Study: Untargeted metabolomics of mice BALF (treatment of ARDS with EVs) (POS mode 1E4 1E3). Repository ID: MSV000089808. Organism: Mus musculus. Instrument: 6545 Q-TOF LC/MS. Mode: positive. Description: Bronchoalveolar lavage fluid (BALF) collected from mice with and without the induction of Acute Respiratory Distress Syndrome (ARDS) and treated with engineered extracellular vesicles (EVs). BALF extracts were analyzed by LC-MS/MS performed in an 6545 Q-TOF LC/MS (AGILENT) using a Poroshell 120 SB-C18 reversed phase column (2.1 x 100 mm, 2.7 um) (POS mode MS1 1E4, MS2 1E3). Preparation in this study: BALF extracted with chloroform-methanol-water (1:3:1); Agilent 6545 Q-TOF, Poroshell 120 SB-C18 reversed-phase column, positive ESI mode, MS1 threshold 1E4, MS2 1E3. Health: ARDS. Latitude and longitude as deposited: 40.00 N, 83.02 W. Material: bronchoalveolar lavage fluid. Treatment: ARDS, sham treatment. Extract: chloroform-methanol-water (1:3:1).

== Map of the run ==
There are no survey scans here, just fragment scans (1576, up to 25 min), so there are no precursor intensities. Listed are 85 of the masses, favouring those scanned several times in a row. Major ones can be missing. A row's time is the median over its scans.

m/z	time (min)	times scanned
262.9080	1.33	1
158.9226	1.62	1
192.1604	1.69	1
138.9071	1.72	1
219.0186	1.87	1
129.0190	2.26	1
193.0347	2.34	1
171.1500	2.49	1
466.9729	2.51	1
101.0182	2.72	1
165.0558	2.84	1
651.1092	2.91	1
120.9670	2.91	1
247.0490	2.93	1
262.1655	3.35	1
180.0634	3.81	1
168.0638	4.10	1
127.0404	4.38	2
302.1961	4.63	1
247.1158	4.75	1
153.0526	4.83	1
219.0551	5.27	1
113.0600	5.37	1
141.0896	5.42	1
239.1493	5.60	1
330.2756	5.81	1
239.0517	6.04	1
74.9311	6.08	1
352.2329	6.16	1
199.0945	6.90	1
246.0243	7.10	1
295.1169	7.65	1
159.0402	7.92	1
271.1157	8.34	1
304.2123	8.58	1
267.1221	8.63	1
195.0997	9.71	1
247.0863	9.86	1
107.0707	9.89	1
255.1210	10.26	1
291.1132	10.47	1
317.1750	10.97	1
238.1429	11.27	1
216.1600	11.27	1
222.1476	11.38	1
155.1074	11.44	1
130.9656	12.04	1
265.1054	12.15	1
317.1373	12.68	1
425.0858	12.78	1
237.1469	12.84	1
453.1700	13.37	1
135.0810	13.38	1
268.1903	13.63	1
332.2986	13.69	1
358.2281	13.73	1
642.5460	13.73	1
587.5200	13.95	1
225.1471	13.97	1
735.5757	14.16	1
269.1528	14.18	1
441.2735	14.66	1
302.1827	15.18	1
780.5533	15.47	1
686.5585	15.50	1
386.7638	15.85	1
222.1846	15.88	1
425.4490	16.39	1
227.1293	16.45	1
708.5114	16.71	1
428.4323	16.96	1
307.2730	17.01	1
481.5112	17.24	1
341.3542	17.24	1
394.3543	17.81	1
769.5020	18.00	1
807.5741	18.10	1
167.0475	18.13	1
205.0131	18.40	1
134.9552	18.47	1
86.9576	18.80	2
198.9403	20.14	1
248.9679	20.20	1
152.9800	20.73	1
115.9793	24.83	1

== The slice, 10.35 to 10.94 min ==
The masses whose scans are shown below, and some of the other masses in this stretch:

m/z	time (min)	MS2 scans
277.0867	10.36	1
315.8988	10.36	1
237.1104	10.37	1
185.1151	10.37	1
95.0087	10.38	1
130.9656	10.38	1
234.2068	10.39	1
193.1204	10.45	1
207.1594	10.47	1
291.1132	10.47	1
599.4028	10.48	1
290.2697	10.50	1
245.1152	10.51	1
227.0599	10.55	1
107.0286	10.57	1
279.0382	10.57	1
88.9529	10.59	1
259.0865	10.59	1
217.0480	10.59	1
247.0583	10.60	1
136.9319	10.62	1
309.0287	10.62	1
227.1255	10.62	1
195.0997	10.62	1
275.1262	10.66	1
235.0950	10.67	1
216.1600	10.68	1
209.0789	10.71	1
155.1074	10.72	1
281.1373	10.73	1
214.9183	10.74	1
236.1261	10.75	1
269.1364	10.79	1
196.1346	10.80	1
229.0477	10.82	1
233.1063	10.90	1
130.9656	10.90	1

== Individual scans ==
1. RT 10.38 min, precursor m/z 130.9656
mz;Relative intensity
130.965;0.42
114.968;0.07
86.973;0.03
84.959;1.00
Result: Likely inorganic or metal-containing ion. A better scan would help confirm this.

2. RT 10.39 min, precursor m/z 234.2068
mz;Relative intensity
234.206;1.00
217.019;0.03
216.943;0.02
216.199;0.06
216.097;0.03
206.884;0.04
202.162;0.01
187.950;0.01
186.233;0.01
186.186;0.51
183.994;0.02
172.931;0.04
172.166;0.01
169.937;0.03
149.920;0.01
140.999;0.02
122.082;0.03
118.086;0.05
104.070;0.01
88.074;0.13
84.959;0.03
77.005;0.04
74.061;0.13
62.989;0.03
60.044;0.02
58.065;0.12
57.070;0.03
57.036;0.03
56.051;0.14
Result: C12H28NO3+; most likely C12H27NO3 as [M+H]+. No structure assigned. A better scan would help confirm this.
Assigned peaks: m/z 234.206 C12H28NO3+ (precursor) | m/z 186.186 C11H24NO+ | m/z 122.082 C4H12NO3+ | m/z 118.086 C5H12NO2+ | m/z 58.065 C3H8N+ | m/z 57.070 C4H9+

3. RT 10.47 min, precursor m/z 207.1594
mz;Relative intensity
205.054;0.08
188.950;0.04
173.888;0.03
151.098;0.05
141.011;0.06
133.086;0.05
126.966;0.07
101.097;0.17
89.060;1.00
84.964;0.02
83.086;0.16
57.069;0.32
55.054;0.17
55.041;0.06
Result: [M+H]+ of C10H22O4, probably Triethylene glycol monobutyl ether, CCCCOCCOCCOCCO.
Chance of each structure for C10H22O4 [M+H]+: Triethylene glycol monobutyl ether, CCCCOCCOCCOCCO, p=0.89 | none of these, p=0.11
Assigned peaks: m/z 133.086 C6H13O3+ (piece *CCOCCOCCO) | m/z 89.060 C4H9O2+ (piece *CCOCCO) | m/z 83.086 C6H11+ | m/z 57.069 C4H9+ (piece *CCCC) | m/z 55.054 C4H7+

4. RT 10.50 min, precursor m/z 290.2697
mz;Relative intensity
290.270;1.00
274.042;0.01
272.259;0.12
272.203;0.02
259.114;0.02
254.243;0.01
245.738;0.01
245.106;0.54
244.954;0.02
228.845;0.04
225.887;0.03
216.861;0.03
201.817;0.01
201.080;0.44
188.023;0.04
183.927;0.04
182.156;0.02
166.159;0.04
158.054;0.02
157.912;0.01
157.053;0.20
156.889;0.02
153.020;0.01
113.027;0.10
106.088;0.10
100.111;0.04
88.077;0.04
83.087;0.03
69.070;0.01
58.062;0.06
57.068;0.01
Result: Tentative composition C16H36NO3+. A better scan would help confirm this.

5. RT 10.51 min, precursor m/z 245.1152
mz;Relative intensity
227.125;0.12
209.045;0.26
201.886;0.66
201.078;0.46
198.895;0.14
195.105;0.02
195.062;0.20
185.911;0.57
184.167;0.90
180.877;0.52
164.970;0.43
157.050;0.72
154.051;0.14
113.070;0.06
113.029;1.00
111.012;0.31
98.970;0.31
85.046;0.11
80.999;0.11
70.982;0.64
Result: Elutes with scan 3, and together they fit one molecule, C10H22O4, as [M+H]+ there and [M+K]+ here. Going by this scan only: Losses from the precursor: C3H9NO2 to 154.051.

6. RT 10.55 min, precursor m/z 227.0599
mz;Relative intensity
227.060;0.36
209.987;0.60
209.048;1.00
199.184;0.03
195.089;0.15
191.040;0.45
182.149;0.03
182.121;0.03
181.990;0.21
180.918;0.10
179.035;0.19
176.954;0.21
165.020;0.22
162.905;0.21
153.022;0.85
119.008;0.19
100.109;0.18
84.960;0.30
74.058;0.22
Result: Probably not a sample metabolite as such: calcium adduct ion, CaC9H15O4+.

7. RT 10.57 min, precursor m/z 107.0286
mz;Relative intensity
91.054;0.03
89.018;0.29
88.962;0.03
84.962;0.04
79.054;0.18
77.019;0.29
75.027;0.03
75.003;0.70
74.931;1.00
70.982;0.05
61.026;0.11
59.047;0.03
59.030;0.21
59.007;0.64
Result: Losses from the precursor: H2O to 89.018.

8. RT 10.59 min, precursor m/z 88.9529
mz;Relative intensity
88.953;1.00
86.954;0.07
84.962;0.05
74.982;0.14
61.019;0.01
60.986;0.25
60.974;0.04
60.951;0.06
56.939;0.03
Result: Likely inorganic or metal-containing ion. A better scan would help confirm this.

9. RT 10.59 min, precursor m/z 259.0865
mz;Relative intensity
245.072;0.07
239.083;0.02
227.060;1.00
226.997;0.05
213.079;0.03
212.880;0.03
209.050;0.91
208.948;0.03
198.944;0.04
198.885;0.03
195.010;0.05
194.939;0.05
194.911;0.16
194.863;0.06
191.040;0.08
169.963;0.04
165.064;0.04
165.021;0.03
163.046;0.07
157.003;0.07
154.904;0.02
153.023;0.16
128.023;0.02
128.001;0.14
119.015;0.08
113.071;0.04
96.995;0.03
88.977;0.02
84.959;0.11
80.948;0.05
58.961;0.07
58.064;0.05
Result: Likely metal adduct ion.

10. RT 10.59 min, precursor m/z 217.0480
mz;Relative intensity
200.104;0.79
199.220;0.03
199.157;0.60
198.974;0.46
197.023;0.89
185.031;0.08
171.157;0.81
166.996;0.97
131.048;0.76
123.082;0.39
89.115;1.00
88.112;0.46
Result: Losses from the precursor: C3H2O3 to 131.048.

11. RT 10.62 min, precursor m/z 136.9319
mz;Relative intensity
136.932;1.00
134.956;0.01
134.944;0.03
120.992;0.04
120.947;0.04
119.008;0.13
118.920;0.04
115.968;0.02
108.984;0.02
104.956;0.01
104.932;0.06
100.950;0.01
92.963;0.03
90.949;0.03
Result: Likely inorganic or metal-containing ion.

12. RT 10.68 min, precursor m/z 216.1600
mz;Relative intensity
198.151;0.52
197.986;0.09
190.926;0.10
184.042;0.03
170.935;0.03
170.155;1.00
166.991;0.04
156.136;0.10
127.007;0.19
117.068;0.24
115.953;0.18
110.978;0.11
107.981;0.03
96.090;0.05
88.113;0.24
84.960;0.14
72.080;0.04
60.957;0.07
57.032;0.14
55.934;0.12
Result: Composition C11H22NO3+; not identified further.

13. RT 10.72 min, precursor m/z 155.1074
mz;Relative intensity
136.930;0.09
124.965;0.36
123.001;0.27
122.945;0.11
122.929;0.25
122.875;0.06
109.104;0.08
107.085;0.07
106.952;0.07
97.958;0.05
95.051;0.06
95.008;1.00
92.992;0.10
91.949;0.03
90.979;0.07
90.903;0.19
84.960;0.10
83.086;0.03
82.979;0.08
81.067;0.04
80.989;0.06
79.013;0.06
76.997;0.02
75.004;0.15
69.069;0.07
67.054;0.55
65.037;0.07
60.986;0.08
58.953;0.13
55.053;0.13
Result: Tentative composition C9H15O2+. Much of the strong signal is not assigned to this ion.

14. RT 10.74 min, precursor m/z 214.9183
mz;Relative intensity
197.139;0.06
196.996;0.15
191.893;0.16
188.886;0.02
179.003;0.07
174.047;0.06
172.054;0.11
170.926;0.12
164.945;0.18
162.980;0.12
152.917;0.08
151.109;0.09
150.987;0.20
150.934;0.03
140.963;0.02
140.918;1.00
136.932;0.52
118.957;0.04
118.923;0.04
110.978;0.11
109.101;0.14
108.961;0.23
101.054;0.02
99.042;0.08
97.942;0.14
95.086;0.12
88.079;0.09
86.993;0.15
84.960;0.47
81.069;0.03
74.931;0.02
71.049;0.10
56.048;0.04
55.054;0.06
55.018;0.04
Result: Losses from the precursor: C2H2O3 to 140.918.

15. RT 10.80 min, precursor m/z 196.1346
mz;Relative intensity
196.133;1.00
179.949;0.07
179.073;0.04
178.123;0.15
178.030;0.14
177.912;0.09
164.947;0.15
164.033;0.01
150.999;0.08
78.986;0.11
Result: Tentative composition C11H18NO2+.

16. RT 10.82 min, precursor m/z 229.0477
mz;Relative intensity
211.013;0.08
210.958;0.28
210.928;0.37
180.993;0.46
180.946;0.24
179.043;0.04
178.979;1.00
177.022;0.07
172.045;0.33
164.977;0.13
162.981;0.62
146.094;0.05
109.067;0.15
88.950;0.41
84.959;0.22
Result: Likely inorganic or metal-containing ion.

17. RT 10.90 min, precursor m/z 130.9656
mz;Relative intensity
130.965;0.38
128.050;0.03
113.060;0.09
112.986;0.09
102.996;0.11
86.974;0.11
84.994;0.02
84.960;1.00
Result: Losses from the precursor: CH2O2 to 84.960.

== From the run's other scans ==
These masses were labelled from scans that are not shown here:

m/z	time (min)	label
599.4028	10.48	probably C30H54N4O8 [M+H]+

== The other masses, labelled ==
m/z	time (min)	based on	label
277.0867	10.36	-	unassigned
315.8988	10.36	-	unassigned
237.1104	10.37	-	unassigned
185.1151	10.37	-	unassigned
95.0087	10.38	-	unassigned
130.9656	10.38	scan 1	probably an inorganic or metal-containing ion
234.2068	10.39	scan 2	probably C12H27NO3 [M+H]+
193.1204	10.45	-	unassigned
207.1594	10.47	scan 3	likely Triethylene glycol monobutyl ether, C10H22O4 [M+H]+, usually a lab contaminant
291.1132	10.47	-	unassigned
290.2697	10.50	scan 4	tentatively C16H36NO3+
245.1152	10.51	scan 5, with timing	probably [M+K]+ of the molecule that gives 207.1594 (likely Triethylene glycol monobutyl ether), usually a lab contaminant
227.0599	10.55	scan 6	probably a calcium adduct ion
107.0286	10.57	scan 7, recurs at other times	unassigned (perhaps background, or a peak's tail)
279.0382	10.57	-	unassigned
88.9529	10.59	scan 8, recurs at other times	probably an inorganic or metal-containing ion (perhaps background, or a peak's tail)
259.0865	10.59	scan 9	probably a metal adduct ion
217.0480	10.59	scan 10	unassigned
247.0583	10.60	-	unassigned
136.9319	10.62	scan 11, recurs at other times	probably an inorganic or metal-containing ion (perhaps background, or a peak's tail)
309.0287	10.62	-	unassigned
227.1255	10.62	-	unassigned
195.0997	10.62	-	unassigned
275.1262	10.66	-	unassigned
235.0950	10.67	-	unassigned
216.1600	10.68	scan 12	probably C11H22NO3+
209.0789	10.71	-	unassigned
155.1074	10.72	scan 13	tentatively C9H15O2+ (the spectrum may be mixed)
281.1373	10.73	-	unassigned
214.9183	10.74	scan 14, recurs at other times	unassigned (perhaps background, or a peak's tail)
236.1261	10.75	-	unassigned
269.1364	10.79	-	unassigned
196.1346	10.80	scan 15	tentatively C11H18NO2+
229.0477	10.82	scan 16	probably an inorganic or metal-containing ion
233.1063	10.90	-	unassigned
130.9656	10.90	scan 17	unassigned

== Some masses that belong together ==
- At 10.47 min, 2 masses probably come from one molecule, likely Triethylene glycol monobutyl ether (C10H22O4), usually a lab contaminant: 207.1594 [M+H]+ and 245.1152 [M+K]+.